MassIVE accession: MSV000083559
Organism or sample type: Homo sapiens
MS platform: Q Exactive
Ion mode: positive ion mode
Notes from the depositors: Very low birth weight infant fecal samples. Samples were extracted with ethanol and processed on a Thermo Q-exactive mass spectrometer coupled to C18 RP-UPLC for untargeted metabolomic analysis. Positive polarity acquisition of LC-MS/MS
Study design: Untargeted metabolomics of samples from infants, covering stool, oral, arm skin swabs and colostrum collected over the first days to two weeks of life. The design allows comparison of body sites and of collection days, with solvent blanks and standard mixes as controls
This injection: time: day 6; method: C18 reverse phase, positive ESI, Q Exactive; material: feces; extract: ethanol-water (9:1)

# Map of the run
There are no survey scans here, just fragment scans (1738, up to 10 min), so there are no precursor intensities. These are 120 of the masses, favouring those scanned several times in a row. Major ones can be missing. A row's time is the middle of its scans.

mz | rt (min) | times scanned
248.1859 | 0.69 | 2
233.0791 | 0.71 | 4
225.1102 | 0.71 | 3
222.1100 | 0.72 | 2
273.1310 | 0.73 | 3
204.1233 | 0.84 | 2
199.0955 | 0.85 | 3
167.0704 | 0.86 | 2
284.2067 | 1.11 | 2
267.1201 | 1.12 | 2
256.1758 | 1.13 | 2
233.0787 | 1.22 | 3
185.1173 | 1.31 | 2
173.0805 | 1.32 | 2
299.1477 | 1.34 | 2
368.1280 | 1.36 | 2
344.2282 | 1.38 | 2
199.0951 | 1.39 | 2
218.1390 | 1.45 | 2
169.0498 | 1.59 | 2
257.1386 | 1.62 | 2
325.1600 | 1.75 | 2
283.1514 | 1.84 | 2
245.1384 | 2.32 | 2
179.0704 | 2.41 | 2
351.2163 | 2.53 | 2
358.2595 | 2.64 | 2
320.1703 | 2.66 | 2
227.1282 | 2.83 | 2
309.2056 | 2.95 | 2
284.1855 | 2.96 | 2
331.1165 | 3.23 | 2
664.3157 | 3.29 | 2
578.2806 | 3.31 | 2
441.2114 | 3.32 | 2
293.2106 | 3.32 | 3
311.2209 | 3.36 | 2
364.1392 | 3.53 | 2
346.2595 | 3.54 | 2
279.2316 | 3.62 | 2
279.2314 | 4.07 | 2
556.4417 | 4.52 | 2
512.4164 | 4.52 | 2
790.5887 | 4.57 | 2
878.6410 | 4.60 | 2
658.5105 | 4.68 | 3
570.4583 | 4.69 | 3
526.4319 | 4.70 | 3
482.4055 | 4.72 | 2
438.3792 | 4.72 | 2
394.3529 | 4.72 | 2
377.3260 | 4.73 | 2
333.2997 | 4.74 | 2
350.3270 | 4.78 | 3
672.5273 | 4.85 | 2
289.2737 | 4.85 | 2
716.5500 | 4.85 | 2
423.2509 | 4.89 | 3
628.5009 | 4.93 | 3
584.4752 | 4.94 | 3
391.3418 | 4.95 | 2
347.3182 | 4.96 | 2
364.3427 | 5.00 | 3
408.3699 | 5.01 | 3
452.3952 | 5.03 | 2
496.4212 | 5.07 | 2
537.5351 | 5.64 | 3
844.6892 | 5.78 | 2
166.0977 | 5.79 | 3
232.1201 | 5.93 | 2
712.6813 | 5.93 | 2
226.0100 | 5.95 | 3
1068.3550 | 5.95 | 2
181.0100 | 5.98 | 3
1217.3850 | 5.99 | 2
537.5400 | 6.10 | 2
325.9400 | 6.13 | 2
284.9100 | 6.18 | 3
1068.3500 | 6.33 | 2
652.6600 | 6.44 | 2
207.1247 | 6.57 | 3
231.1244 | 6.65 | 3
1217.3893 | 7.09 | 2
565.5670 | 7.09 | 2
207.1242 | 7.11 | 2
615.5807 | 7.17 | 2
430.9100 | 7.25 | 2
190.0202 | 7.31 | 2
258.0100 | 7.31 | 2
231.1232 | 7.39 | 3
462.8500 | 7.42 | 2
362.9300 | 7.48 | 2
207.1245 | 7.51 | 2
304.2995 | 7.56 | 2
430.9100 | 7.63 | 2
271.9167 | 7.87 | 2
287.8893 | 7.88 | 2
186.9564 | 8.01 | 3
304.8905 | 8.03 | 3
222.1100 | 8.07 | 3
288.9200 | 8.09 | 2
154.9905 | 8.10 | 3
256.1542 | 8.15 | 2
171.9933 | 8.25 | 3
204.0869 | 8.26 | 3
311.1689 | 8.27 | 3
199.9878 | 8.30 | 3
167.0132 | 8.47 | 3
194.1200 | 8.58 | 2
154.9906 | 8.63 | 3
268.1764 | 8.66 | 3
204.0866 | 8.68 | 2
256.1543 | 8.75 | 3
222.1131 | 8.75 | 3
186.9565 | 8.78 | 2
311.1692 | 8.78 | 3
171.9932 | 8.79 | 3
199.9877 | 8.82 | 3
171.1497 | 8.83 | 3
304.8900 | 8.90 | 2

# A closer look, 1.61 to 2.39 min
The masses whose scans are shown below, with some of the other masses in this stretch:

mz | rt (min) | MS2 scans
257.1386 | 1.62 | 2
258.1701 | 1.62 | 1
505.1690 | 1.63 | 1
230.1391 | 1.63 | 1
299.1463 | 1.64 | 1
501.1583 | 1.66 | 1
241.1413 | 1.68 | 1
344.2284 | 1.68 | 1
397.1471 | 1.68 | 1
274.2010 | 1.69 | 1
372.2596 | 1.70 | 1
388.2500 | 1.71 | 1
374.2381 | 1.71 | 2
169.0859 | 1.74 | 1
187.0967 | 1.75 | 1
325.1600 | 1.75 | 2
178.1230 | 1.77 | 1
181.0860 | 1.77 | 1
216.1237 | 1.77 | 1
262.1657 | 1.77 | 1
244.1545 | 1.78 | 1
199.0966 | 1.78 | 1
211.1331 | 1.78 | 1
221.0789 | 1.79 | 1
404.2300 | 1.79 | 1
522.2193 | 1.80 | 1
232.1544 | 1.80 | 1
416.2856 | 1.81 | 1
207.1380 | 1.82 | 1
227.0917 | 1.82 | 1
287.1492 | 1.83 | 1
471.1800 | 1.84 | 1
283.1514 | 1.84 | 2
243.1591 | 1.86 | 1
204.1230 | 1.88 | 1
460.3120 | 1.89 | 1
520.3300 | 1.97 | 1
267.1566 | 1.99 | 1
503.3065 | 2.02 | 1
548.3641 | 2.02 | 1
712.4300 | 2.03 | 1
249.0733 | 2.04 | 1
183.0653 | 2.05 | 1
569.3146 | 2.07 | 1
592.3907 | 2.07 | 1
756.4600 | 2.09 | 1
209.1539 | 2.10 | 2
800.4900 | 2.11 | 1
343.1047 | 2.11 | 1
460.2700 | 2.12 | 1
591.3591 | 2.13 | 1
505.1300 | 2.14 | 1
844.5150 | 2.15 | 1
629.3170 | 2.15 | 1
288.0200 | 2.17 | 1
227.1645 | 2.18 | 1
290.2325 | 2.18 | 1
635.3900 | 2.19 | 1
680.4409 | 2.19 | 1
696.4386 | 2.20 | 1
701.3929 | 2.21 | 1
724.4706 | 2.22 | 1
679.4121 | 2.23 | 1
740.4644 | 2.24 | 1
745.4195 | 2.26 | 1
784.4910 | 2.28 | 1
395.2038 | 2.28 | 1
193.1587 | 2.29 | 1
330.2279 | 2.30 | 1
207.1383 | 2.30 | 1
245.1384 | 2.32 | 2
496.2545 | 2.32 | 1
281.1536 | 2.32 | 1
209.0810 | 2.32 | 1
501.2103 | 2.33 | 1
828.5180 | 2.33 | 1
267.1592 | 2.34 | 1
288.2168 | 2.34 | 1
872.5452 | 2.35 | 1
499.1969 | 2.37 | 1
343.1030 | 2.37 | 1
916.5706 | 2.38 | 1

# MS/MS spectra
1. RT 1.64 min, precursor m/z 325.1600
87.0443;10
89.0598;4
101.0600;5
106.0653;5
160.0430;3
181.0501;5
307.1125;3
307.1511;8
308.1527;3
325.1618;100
Formula only (level 4): C12H24N2O8, [M+H]+.
Fragment ions: 87.0443 = C4H7O2+; 89.0598 = C4H9O2+; 101.0600 = C5H9O2+; 106.0653 = C7H8N+; 181.0501 = C9H9O4+; 307.1511 = C12H23N2O7+ (H2O lost); 325.1618 = C12H25N2O8+ (precursor)

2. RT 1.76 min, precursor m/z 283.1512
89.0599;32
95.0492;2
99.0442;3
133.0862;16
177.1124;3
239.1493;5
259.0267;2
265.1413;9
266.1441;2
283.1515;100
Ion C13H24NaO5+, likely [M+Na]+ of C13H24O5; structure open. This scan alone may not settle the call. Estimated probability 0.71.
Fragment ions: 89.0599 = C4H9O2+; 95.0492 = C6H7O+; 99.0442 = C5H7O2+; 133.0862 = C6H13O3+; 177.1124 = C8H17O4+; 265.1413 = C13H22NaO4+ (H2O lost); 283.1515 = C13H24NaO5+ (precursor)

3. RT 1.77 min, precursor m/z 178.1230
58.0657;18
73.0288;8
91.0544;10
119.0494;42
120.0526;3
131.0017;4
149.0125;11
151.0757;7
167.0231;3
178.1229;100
Tentatively trimethyl(phenacyl)azanium, C[N+](C)(C)CC(=O)c1ccccc1 or a related isomer (C11H16NO, [M]+). Estimated probability 0.51.
Chance of each structure for C11H16NO [M]+: trimethyl(phenacyl)azanium, C[N+](C)(C)CC(=O)c1ccccc1 (50%); other (50%)
Fragment ions: 58.0657 = C3H8N+; 91.0544 = C7H7+ (C4H9NO lost); 119.0494 = C8H7O+ (C3H9N lost); 178.1229 = C11H16NO+ (precursor)

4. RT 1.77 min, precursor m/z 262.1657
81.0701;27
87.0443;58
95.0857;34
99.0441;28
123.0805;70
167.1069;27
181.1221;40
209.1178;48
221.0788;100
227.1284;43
Ion C12H24NO5+, likely [M+NH4]+ of C12H20O5; structure open. Estimated probability 0.97.
Fragment ions: 81.0701 = C6H9+; 87.0443 = C4H7O2+; 95.0857 = C7H11+; 99.0441 = C5H7O2+; 123.0805 = C8H11O+; 167.1069 = C10H15O2+; 181.1221 = C11H17O2+; 209.1178 = C12H17O3+ (2 H2O + NH3 lost); 227.1284 = C12H19O4+ (H2O + NH3 lost)

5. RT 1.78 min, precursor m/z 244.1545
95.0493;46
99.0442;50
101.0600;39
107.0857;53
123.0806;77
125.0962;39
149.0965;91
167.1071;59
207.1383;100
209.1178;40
The ion is C12H22NO4+. Estimated probability 0.98.
Fragment ions: 95.0493 = C6H7O+; 99.0442 = C5H7O2+; 101.0600 = C5H9O2+; 107.0857 = C8H11+; 123.0806 = C8H11O+; 125.0962 = C8H13O+; 149.0965 = C10H13O+; 167.1071 = C10H15O2+ (C2H7NO2 lost); 209.1178 = C12H17O3+ (H2O + NH3 lost)

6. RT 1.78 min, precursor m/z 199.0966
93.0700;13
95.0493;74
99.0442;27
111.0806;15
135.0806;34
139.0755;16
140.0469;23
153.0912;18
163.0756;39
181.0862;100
The ion is C10H15O4+. Estimated probability 1.00.
Fragment ions: 93.0700 = C7H9+; 95.0493 = C6H7O+; 99.0442 = C5H7O2+; 111.0806 = C7H11O+ (C3H4O3 lost); 135.0806 = C9H11O+ (CH2O2 + H2O lost); 139.0755 = C8H11O2+ (C2H4O2 lost); 140.0469 = C7H8O3+•; 153.0912 = C9H13O2+ (CH2O2 lost); 163.0756 = C10H11O2+ (2 H2O lost); 181.0862 = C10H13O3+ (H2O lost)

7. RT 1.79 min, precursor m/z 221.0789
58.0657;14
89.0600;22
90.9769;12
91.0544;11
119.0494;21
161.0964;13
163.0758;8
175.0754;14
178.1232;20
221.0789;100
Tentative composition C10H14NaO4+. Estimated probability 0.56.
Fragment ions: 89.0600 = C4H9O2+; 91.0544 = C7H7+; 119.0494 = C8H7O+; 163.0758 = C10H11O2+; 221.0789 = C10H14NaO4+ (precursor)

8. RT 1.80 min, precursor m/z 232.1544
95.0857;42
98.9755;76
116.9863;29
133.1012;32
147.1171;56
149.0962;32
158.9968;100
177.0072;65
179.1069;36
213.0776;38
Tentative composition C11H22NO4+. Estimated probability 0.59.
Fragment ions: 95.0857 = C7H11+; 133.1012 = C10H13+; 149.0962 = C10H13O+; 179.1069 = C11H15O2+ (2 H2O + NH3 lost)

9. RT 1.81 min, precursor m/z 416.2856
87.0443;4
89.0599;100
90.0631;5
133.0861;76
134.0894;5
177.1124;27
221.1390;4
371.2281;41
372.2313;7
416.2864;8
Ion C18H42NO9+, likely [M+NH4]+ of C18H38O9; structure open. Estimated probability 0.84. Likely class: Organooxygen compounds.
Chance of each structure for C18H38O9 [M+NH4]+: 3,6,9,12,15,18,21,24-octaoxahexacosan-1-ol, CCOCCOCCOCCOCCOCCOCCOCCOCCO (41%); other (59%)
Fragment ions: 87.0443 = C4H7O2+; 89.0599 = C4H9O2+; 133.0861 = C6H13O3+; 177.1124 = C8H17O4+; 221.1390 = C10H21O5+; 371.2281 = C16H35O9+ (C2H7N lost); 416.2864 = C18H42NO9+ (precursor)

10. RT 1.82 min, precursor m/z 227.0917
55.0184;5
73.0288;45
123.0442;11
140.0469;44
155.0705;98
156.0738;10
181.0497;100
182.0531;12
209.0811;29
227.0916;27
The ion is C11H15O5+. Estimated probability 1.00. Likely class: Organooxygen compounds.
Fragment ions: 55.0184 = C3H3O+; 73.0288 = C3H5O2+; 123.0442 = C7H7O2+; 140.0469 = C7H8O3+•; 155.0705 = C8H11O3+ (C3H4O2 lost); 181.0497 = C9H9O4+ (C2H6O lost); 209.0811 = C11H13O4+ (H2O lost); 227.0916 = C11H15O5+ (precursor)

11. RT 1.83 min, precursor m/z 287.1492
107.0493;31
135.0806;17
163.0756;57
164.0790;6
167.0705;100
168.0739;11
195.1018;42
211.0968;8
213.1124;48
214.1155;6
Ion C14H23O6+, likely [M+H]+ of C14H22O6; structure open. Estimated probability 0.87.
Chance of each structure for C14H22O6 [M+H]+: COc1cc(CCCO)cc(OC)c1OC(CO)CO (14%); other (86%)
Fragment ions: 107.0493 = C7H7O+; 135.0806 = C9H11O+; 167.0705 = C9H11O3+; 195.1018 = C11H15O3+ (C3H8O3 lost); 211.0968 = C11H15O4+ (C3H8O2 lost); 213.1124 = C11H17O4+ (C3H6O2 lost)

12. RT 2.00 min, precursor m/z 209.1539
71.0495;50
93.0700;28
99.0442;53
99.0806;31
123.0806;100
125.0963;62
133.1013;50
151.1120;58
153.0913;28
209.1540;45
The ion is C13H21O2+. Estimated probability 1.00.
Fragment ions: 71.0495 = C4H7O+; 93.0700 = C7H9+; 99.0442 = C5H7O2+; 99.0806 = C6H11O+; 123.0806 = C8H11O+ (C5H10O lost); 125.0963 = C8H13O+ (C5H8O lost); 133.1013 = C10H13+ (C3H8O2 lost); 151.1120 = C10H15O+ (C3H6O lost); 153.0913 = C9H13O2+ (C4H8 lost); 209.1540 = C13H21O2+ (precursor)

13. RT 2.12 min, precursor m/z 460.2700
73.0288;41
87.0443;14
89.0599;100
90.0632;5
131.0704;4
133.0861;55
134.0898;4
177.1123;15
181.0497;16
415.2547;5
Ranked ion formulas (unconfirmed): C26H38NO6+ 0.81. Under C26H38NO6+: assigned product ions: 181.0497 C9H9O4+, 131.0704 C6H11O3+, 87.0443 C4H7O2+, 73.0288 C3H5O2+.

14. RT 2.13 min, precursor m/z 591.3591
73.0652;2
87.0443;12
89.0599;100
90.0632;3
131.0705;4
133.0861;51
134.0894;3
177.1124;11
Putatively HO-PEG13-OH (C26H54O14, [M+H]+): OCCOCCOCCOCCOCCOCCOCCOCCOCCOCCOCCOCCOCCO.
Fragment ions: 87.0443 = C4H7O2+; 89.0599 = C4H9O2+ (piece *CCOCCO); 131.0705 = C6H11O3+; 133.0861 = C6H13O3+ (piece *CCOCCOCCO); 177.1124 = C8H17O4+ (piece *CCOCCOCCOCCO)

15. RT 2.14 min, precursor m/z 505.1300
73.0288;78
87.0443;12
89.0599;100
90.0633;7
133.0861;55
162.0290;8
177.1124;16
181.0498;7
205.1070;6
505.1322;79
Tentatively 4-Hydroxy-2-methoxyphenol 1-O-(6-O-syringoyl)glucoside, COc1cc(O)ccc1OC1OC(COC(=O)c2cc(OC)c(O)c(OC)c2)C(O)C(O)C1O or a related isomer (C22H26O12, [M+Na]+). Estimated probability 0.52. Likely class: Tannins.
Chance of each structure for C22H26O12 [M+Na]+: 4-Hydroxy-2-methoxyphenol 1-O-(6-O-syringoyl)glucoside, COc1cc(O)ccc1OC1OC(COC(=O)c2cc(OC)c(O)c(OC)c2)C(O)C(O)C1O (18%); COc1cc(OC2OC(COC(=O)c3cc(OC)c(O)c(OC)c3)C(O)C(O)C2O)ccc1O (12%); other (70%)
Fragment ions: 73.0288 = C3H5O2+; 87.0443 = C4H7O2+; 89.0599 = C4H9O2+; 133.0861 = C6H13O3+; 177.1124 = C8H17O4+; 181.0498 = C9H9O4+; 205.1070 = C9H17O5+; 505.1322 = C22H26NaO12+ (precursor)

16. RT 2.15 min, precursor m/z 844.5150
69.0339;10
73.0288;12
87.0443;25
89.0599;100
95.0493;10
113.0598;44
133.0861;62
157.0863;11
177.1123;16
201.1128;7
Small ions: 157.0863 C8H13O3+, 133.0861 C6H13O3+, 95.0493 C6H7O+, 89.0599 C4H9O2+, 87.0443 C4H7O2+, 73.0288 C3H5O2+, 69.0339 C4H5O+. Commonly read as 133.0861 (polyethylene glycol unit), 89.0599 (polyethylene glycol unit), though other structures fit.

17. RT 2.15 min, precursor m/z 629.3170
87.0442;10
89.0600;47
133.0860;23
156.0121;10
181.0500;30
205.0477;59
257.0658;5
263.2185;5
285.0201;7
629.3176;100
Elutes with scan 14, and the two masses fit one molecule, C26H54O14, as [M+H]+ there and [M+K]+ here. [M+K]+ of C26H54O14; best candidate, uncertain: HO-PEG13-OH, OCCOCCOCCOCCOCCOCCOCCOCCOCCOCCOCCOCCOCCO. This ion alone may not settle the call. Estimated probability 0.54.
Fragment ions: 87.0442 = C4H7O2+; 89.0600 = C4H9O2+; 133.0860 = C6H13O3+; 181.0500 = C9H9O4+; 205.0477 = C6H14KO5+; 257.0658 = C11H13O7+; 629.3176 = C26H54KO14+ (precursor)

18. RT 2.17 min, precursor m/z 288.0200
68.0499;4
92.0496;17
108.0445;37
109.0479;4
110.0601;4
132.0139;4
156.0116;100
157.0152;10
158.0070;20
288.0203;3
[M+H]+ of C10H10ClN3O3S; best candidate, uncertain: Cc1onc(NS(=O)(=O)c2ccc(N)cc2)c1Cl. Estimated probability 0.67.
Chance of each structure for C10H10ClN3O3S [M+H]+: Cc1onc(NS(=O)(=O)c2ccc(N)cc2)c1Cl (67%); other (33%)
Fragment ions: 68.0499 = C4H6N+; 92.0496 = C6H6N+; 108.0445 = C6H6NO+; 156.0116 = C6H6NO2S+; 288.0203 = C10H11ClN3O3S+ (precursor)

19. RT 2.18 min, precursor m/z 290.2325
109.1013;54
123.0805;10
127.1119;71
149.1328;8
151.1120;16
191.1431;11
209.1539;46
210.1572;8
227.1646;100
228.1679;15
Ion C15H32NO4+, likely [M+NH4]+ of C15H28O4; structure open. Estimated probability 0.85.
Fragment ions: 109.1013 = C8H13+; 123.0805 = C8H11O+; 127.1119 = C8H15O+; 149.1328 = C11H17+; 151.1120 = C10H15O+; 191.1431 = C13H19O+; 209.1539 = C13H21O2+; 227.1646 = C13H23O3+

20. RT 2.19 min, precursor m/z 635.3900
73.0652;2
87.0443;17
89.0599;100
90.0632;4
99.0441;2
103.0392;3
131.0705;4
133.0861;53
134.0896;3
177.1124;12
Likely HO-PEG14-OH, OCCOCCOCCOCCOCCOCCOCCOCCOCCOCCOCCOCCOCCOCCO (C28H58O15, [M+H]+). Estimated probability 0.83. Likely class: Organooxygen compounds.
Chance of each structure for C28H58O15 [M+H]+: HO-PEG14-OH, OCCOCCOCCOCCOCCOCCOCCOCCOCCOCCOCCOCCOCCOCCO (83%); other (17%)
Fragment ions: 87.0443 = C4H7O2+; 89.0599 = C4H9O2+ (piece *CCOCCO); 131.0705 = C6H11O3+; 133.0861 = C6H13O3+ (piece *CCOCCOCCO); 177.1124 = C8H17O4+ (piece *CCOCCOCCOCCO)

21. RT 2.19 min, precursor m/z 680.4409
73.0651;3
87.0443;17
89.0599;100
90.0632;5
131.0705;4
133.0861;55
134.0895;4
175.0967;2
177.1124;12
Ion C30H66NO15+, likely [M+NH4]+ of C30H62O15; structure open. Estimated probability 0.87. Likely class: Organooxygen compounds.
Chance of each structure for C30H62O15 [M+NH4]+: CCOCCOCCOCCOCCOCCOCCOCCOCCOCCOCCOCCOCCOCCOCCO (43%); OCCOCCOCCOCCOCCOCCOCCCCOCCOCCOCCOCCOCCOCCOCCO (17%); other (40%)
Fragment ions: 87.0443 = C4H7O2+; 89.0599 = C4H9O2+; 131.0705 = C6H11O3+; 133.0861 = C6H13O3+; 177.1124 = C8H17O4+

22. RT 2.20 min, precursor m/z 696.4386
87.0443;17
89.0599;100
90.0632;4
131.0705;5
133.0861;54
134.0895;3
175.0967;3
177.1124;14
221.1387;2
Likely HO-PEG15-OH, OCCOCCOCCOCCOCCOCCOCCOCCOCCOCCOCCOCCOCCOCCOCCO (C30H62O16, [M+NH4]+). Estimated probability 0.89. Likely class: Organooxygen compounds.
Chance of each structure for C30H62O16 [M+NH4]+: HO-PEG15-OH, OCCOCCOCCOCCOCCOCCOCCOCCOCCOCCOCCOCCOCCOCCOCCO (89%); other (11%)
Fragment ions: 87.0443 = C4H7O2+; 89.0599 = C4H9O2+ (piece *CCOCCO); 131.0705 = C6H11O3+; 133.0861 = C6H13O3+ (piece *CCOCCOCCO); 177.1124 = C8H17O4+ (piece *CCOCCOCCOCCO)

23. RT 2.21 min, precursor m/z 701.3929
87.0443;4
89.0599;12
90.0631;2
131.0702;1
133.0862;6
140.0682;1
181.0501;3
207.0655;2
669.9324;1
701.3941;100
Appears at about the same time as scan 22, and together they fit one molecule, C30H62O16, as [M+NH4]+ there and [M+Na]+ here. Likely HO-PEG15-OH, OCCOCCOCCOCCOCCOCCOCCOCCOCCOCCOCCOCCOCCOCCOCCO (C30H62O16, [M+Na]+). This ion alone may not settle the call. Estimated probability 0.84.
Fragment ions: 87.0443 = C4H7O2+; 89.0599 = C4H9O2+ (piece *CCOCCO); 131.0702 = C6H11O3+; 133.0862 = C6H13O3+ (piece *CCOCCOCCO); 181.0501 = C9H9O4+; 207.0655 = C11H11O4+; 701.3941 = C30H62NaO16+ (precursor)

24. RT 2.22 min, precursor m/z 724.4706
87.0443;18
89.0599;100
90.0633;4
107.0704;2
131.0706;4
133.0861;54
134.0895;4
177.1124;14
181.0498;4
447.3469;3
Tentative composition C32H70NO16+. Estimated probability 0.59.
Chance of each structure for C32H66O16 [M+NH4]+: OCCOCCOCCOCCOCCOCCOCCOCCCCOCCOCCOCCOCCOCCOCCOCCO (in silico) (11%); CCOCCOCCOCCOCCOCCOCCOCCOCCOCCOCCOCCOCCOCCOCCOCCO (4%); other (85%)
Fragment ions: 87.0443 = C4H7O2+; 89.0599 = C4H9O2+; 133.0861 = C6H13O3+; 177.1124 = C8H17O4+

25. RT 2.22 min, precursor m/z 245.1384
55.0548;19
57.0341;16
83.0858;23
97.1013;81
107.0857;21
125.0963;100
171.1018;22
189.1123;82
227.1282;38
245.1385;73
The ion is C12H21O5+. Estimated probability 1.00.
Fragment ions: 55.0548 = C4H7+; 57.0341 = C3H5O+; 83.0858 = C6H11+; 97.1013 = C7H13+; 107.0857 = C8H11+; 125.0963 = C8H13O+; 171.1018 = C9H15O3+ (C3H6O2 lost); 189.1123 = C9H17O4+ (C3H4O lost); 227.1282 = C12H19O4+ (H2O lost); 245.1385 = C12H21O5+ (precursor)

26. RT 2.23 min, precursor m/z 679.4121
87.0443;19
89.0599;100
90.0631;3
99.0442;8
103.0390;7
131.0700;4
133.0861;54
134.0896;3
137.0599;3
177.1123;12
Elutes with scan 22, and the two masses fit one molecule, C30H62O16, as [M+NH4]+ there and [M+H]+ here. Likely HO-PEG15-OH, OCCOCCOCCOCCOCCOCCOCCOCCOCCOCCOCCOCCOCCOCCOCCO (C30H62O16, [M+H]+). Estimated probability 0.86. Likely class: Organooxygen compounds.
Chance of each structure for C30H62O16 [M+H]+: HO-PEG15-OH, OCCOCCOCCOCCOCCOCCOCCOCCOCCOCCOCCOCCOCCOCCOCCO (86%); other (14%)
Fragment ions: 87.0443 = C4H7O2+; 89.0599 = C4H9O2+ (piece *CCOCCO); 99.0442 = C5H7O2+; 103.0390 = C4H7O3+; 131.0700 = C6H11O3+; 133.0861 = C6H13O3+ (piece *CCOCCOCCO); 177.1123 = C8H17O4+ (piece *CCOCCOCCOCCO)

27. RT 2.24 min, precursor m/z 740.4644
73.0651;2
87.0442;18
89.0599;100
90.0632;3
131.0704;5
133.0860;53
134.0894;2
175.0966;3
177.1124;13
Likely HO-PEG16-OH, OCCOCCOCCOCCOCCOCCOCCOCCOCCOCCOCCOCCOCCOCCOCCOCCO (C32H66O17, [M+NH4]+). Estimated probability 0.84. Likely class: Organooxygen compounds.
Chance of each structure for C32H66O17 [M+NH4]+: HO-PEG16-OH, OCCOCCOCCOCCOCCOCCOCCOCCOCCOCCOCCOCCOCCOCCOCCOCCO (84%); other (16%)
Fragment ions: 87.0442 = C4H7O2+; 89.0599 = C4H9O2+ (piece *CCOCCO); 131.0704 = C6H11O3+; 133.0860 = C6H13O3+ (piece *CCOCCOCCO); 177.1124 = C8H17O4+ (piece *CCOCCOCCOCCO)

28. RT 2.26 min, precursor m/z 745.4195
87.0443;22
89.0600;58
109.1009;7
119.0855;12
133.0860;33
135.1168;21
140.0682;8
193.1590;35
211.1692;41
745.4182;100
Elutes with scan 27, and together they fit one molecule, C32H66O17, as [M+NH4]+ there and [M+Na]+ here. [M+Na]+ of C32H66O17; best candidate, uncertain: HO-PEG16-OH, OCCOCCOCCOCCOCCOCCOCCOCCOCCOCCOCCOCCOCCOCCOCCOCCO. This scan alone may not settle the call. Estimated probability 0.57.
Chance of each structure for C32H66O17 [M+Na]+: HO-PEG16-OH, OCCOCCOCCOCCOCCOCCOCCOCCOCCOCCOCCOCCOCCOCCOCCOCCO (57%); CCOC(O)COCCOCCOCCOCCOCCOCCOCCOCCOCCOCCOCCOCCOCCOCCO (4%); other (39%)
Fragment ions: 87.0443 = C4H7O2+; 89.0600 = C4H9O2+; 109.1009 = C8H13+; 119.0855 = C9H11+; 133.0860 = C6H13O3+; 135.1168 = C10H15+; 193.1590 = C13H21O+; 211.1692 = C13H23O2+; 745.4182 = C32H66NaO17+ (precursor)

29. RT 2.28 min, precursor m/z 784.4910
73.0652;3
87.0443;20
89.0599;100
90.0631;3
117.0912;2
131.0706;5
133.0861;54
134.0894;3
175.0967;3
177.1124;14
Likely HO-PEG17-OH, OCCOCCOCCOCCOCCOCCOCCOCCOCCOCCOCCOCCOCCOCCOCCOCCOCCO (C34H70O18, [M+NH4]+). Estimated probability 0.87. Likely class: Organooxygen compounds.
Chance of each structure for C34H70O18 [M+NH4]+: HO-PEG17-OH, OCCOCCOCCOCCOCCOCCOCCOCCOCCOCCOCCOCCOCCOCCOCCOCCOCCO (87%); other (13%)
Fragment ions: 87.0443 = C4H7O2+; 89.0599 = C4H9O2+ (piece *CCOCCO); 131.0706 = C6H11O3+; 133.0861 = C6H13O3+ (piece *CCOCCOCCO); 177.1124 = C8H17O4+ (piece *CCOCCOCCOCCO)

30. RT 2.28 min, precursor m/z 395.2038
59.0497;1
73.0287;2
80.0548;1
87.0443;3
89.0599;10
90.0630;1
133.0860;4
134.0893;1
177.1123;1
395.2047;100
Ion C19H32NaO7+, likely [M+Na]+ of C19H32O7; structure open. This ion alone may not settle the call. Estimated probability 0.87.
Fragment ions: 59.0497 = C3H7O+; 73.0287 = C3H5O2+; 87.0443 = C4H7O2+; 89.0599 = C4H9O2+; 133.0860 = C6H13O3+; 177.1123 = C8H17O4+; 395.2047 = C19H32NaO7+ (precursor)

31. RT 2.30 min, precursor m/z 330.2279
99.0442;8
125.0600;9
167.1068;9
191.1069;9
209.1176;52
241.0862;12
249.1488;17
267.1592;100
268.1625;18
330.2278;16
Ion C17H32NO5+, likely [M+NH4]+ of C17H28O5; structure open. Estimated probability 0.83.
Chance of each structure for C17H28O5 [M+NH4]+: Arteether, CCOC1OC2OC3(C)CCC4C(C)CCC(C1C)C24OO3 (22%); other (78%)
Fragment ions: 99.0442 = C5H7O2+; 125.0600 = C7H9O2+; 167.1068 = C10H15O2+; 249.1488 = C15H21O3+; 267.1592 = C15H23O4+; 330.2278 = C17H32NO5+ (precursor)

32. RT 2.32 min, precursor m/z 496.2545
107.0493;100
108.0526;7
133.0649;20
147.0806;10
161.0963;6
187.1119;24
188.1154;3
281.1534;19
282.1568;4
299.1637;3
Tentatively OCC1OC(OC(CCc2ccc(O)cc2)CC(O)CCc2ccc(O)cc2)C(O)C(O)C1O or a related isomer (C25H34O9, [M+NH4]+). Estimated probability 0.52.
Fragment ions: 107.0493 = C7H7O+; 133.0649 = C9H9O+; 147.0806 = C10H11O+; 161.0963 = C11H13O+; 187.1119 = C13H15O+

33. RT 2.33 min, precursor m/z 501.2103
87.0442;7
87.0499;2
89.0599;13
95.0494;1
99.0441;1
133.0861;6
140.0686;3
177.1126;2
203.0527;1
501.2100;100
Elutes with scan 32, and the two masses fit one molecule, C25H34O9, as [M+NH4]+ there and [M+Na]+ here. So this ion is probably C25H34NaO9+.
Fragment ions: 87.0442 = C4H7O2+; 89.0599 = C4H9O2+; 95.0494 = C6H7O+; 99.0441 = C5H7O2+; 133.0861 = C6H13O3+; 177.1126 = C8H17O4+; 203.0527 = C6H12NaO6+; 501.2100 = C25H34NaO9+ (precursor)

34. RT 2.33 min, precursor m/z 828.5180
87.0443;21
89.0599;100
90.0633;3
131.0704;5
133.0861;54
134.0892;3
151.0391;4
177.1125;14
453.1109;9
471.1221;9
[M+NH4]+ of C36H74O19; best candidate, uncertain: OCCOCCOCCOCCOCCOCCOCCOCCOCCOCCOCCOCCOCCOCCOCCOCCOCCOCCO. Estimated probability 0.70. Likely class: Organooxygen compounds.
Chance of each structure for C36H74O19 [M+NH4]+: OCCOCCOCCOCCOCCOCCOCCOCCOCCOCCOCCOCCOCCOCCOCCOCCOCCOCCO (70%); other (30%)
Fragment ions: 87.0443 = C4H7O2+; 89.0599 = C4H9O2+; 131.0704 = C6H11O3+; 133.0861 = C6H13O3+; 177.1125 = C8H17O4+

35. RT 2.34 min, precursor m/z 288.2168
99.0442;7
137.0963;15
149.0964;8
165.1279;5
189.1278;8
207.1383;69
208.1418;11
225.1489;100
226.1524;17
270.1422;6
Ion C15H30NO4+, likely [M+NH4]+ of C15H26O4; structure open. Estimated probability 0.83.
Fragment ions: 99.0442 = C5H7O2+; 137.0963 = C9H13O+; 149.0964 = C10H13O+; 189.1278 = C13H17O+; 207.1383 = C13H19O2+; 225.1489 = C13H21O3+

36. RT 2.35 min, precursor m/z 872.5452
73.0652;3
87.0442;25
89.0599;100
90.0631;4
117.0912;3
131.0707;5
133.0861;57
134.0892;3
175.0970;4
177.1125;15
Likely OCCOCCOCCOCCOCCOCCOCCOCCOCCOCCOCCOCCOCCOCCOCCOCCOCCOCCOCCO (C38H78O20, [M+NH4]+). Estimated probability 0.73. Likely class: Organooxygen compounds.
Chance of each structure for C38H78O20 [M+NH4]+: OCCOCCOCCOCCOCCOCCOCCOCCOCCOCCOCCOCCOCCOCCOCCOCCOCCOCCOCCO (73%); other (27%)
Fragment ions: 87.0442 = C4H7O2+; 89.0599 = C4H9O2+ (piece *CCOCCO); 131.0707 = C6H11O3+; 133.0861 = C6H13O3+ (piece *CCOCCOCCO); 177.1125 = C8H17O4+ (piece *CCOCCOCCOCCO)

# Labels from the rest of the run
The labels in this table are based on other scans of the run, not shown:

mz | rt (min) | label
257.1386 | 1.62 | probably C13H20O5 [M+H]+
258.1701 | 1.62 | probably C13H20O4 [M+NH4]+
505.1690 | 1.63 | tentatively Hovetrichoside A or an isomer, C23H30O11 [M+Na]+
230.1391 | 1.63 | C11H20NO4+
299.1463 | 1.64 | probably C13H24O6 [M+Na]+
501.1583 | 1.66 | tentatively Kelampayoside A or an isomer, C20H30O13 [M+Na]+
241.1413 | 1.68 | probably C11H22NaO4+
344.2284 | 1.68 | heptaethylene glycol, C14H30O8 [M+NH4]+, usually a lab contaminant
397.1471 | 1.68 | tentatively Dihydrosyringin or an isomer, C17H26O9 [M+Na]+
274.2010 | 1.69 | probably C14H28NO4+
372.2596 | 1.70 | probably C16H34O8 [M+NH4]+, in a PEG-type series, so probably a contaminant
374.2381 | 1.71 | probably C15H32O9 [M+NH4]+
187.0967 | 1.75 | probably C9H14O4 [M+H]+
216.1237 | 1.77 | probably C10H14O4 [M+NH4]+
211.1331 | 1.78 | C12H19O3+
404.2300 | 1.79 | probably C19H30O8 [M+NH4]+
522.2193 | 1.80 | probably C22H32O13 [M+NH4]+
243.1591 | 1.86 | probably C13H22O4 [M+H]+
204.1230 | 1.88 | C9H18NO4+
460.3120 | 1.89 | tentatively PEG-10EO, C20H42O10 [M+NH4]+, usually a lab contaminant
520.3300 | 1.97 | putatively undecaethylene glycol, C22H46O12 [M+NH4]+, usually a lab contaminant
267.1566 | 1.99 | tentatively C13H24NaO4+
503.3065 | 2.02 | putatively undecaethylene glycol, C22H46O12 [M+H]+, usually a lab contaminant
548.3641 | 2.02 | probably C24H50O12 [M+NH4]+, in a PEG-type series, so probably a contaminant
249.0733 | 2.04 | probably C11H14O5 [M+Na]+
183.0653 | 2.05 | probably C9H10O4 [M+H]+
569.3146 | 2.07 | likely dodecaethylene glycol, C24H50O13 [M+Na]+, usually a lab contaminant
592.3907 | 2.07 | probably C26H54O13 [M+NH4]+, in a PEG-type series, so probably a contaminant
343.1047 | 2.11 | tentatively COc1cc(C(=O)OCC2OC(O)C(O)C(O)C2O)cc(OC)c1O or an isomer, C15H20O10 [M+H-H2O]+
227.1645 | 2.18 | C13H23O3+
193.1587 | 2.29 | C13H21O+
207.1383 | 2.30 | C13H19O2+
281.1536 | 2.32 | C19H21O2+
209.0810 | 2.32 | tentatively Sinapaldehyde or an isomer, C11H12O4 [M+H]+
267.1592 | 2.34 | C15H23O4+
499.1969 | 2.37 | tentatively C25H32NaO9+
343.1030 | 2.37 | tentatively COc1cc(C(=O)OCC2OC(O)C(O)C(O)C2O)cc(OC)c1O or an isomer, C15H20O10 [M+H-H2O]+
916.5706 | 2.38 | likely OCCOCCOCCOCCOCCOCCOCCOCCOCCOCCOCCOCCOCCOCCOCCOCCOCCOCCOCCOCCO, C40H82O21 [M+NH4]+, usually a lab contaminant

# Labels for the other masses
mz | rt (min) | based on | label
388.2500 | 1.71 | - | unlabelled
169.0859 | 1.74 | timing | probably [M+H-H2O]+ of the molecule that gives 187.0967 (C9H14O4)
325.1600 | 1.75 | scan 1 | probably C12H24N2O8 [M+H]+
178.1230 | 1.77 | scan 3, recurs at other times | tentatively trimethyl(phenacyl)azanium or an isomer, C11H16NO [M]+ (perhaps background, or a peak's tail)
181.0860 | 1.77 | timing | probably [M+H-H2O]+ of the molecule that gives 216.1237 (C10H14O4)
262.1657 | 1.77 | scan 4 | probably C12H20O5 [M+NH4]+
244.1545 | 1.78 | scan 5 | C12H22NO4+
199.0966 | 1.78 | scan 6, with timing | probably [M+H]+ of the molecule that gives 216.1237 (C10H14O4)
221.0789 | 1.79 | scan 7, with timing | probably [M+Na]+ of the molecule that gives 216.1237 (C10H14O4)
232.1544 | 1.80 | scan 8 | tentatively C11H22NO4+
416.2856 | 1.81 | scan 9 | probably C18H38O9 [M+NH4]+, in a PEG-type series, so probably a contaminant
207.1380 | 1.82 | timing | probably [M+H-2H2O]+ of the molecule that gives 243.1591 (C13H22O4)
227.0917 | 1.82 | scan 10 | C11H15O5+
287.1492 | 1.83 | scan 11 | probably C14H22O6 [M+H]+
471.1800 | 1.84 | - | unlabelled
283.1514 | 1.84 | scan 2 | probably C13H24O5 [M+Na]+
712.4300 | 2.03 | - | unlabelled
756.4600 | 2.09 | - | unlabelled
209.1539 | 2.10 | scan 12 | C13H21O2+
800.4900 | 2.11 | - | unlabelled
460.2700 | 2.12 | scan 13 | unlabelled
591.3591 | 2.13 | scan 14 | putatively HO-PEG13-OH, C26H54O14 [M+H]+, usually a lab contaminant
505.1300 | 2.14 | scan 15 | tentatively 4-Hydroxy-2-methoxyphenol 1-O-(6-O-syringoyl)glucoside or an isomer, C22H26O12 [M+Na]+
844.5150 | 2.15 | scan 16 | unlabelled
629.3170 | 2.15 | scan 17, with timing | probably [M+K]+ of the molecule that gives 591.3591 (putatively HO-PEG13-OH), usually a lab contaminant
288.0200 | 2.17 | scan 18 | tentatively Cc1onc(NS(=O)(=O)c2ccc(N)cc2)c1Cl, C10H10ClN3O3S [M+H]+, often an added standard
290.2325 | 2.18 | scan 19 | probably C15H28O4 [M+NH4]+
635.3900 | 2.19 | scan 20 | likely HO-PEG14-OH, C28H58O15 [M+H]+, usually a lab contaminant
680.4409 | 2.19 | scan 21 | probably C30H62O15 [M+NH4]+, in a PEG-type series, so probably a contaminant
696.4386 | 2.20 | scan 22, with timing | probably [M+NH4]+ of the molecule that gives 679.4121 (likely HO-PEG15-OH), usually a lab contaminant
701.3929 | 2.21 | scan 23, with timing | probably [M+Na]+ of the molecule that gives 679.4121 (likely HO-PEG15-OH), usually a lab contaminant
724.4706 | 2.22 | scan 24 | tentatively C32H70NO16+
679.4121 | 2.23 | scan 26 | likely HO-PEG15-OH, C30H62O16 [M+H]+, usually a lab contaminant
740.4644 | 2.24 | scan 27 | likely HO-PEG16-OH, C32H66O17 [M+NH4]+, usually a lab contaminant
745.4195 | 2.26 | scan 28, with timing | probably [M+Na]+ of the molecule that gives 740.4644 (likely HO-PEG16-OH), usually a lab contaminant
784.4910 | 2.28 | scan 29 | likely HO-PEG17-OH, C34H70O18 [M+NH4]+, usually a lab contaminant
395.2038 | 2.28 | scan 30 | probably C19H32O7 [M+Na]+
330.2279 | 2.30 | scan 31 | probably C17H28O5 [M+NH4]+
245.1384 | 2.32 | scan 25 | C12H21O5+
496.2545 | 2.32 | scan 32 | tentatively OCC1OC(OC(CCc2ccc(O)cc2)CC(O)CCc2ccc(O)cc2)C(O)C(O)C1O or an isomer, C25H34O9 [M+NH4]+
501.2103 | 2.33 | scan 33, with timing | probably [M+Na]+ of the molecule that gives 496.2545 (C25H34O9)
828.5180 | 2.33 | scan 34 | tentatively OCCOCCOCCOCCOCCOCCOCCOCCOCCOCCOCCOCCOCCOCCOCCOCCOCCOCCO, C36H74O19 [M+NH4]+, usually a lab contaminant
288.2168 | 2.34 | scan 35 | probably C15H26O4 [M+NH4]+
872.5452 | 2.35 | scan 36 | likely OCCOCCOCCOCCOCCOCCOCCOCCOCCOCCOCCOCCOCCOCCOCCOCCOCCOCCOCCO, C38H78O20 [M+NH4]+, usually a lab contaminant

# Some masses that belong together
- At 1.75 min, 2 masses probably come from one molecule, C9H14O4: 187.0967 [M+H]+ and 169.0859 [M+H-H2O]+.
- At 1.77 min, 4 masses probably come from one molecule, C10H14O4: 216.1237 [M+NH4]+, 199.0966 [M+H]+, 221.0789 [M+Na]+ and 181.0860 [M+H-H2O]+.
- At 1.86 min, 2 masses probably come from one molecule, C13H22O4: 243.1591 [M+H]+ and 207.1380 [M+H-2H2O]+.
- At 2.13 min, 2 masses probably come from one molecule, putatively HO-PEG13-OH (C26H54O14), usually a lab contaminant: 591.3591 [M+H]+ and 629.3170 [M+K]+.
- At 2.23 min, 3 masses probably come from one molecule, likely HO-PEG15-OH (C30H62O16), usually a lab contaminant: 679.4121 [M+H]+, 701.3929 [M+Na]+ and 696.4386 [M+NH4]+.
- At 2.24 min, 2 masses probably come from one molecule, likely HO-PEG16-OH (C32H66O17), usually a lab contaminant: 740.4644 [M+NH4]+ and 745.4195 [M+Na]+.
- At 2.32 min, 2 masses probably come from one molecule, tentatively OCC1OC(OC(CCc2ccc(O)cc2)CC(O)CCc2ccc(O)cc2)C(O)C(O)C1O or an isomer (C25H34O9): 496.2545 [M+NH4]+ and 501.2103 [M+Na]+.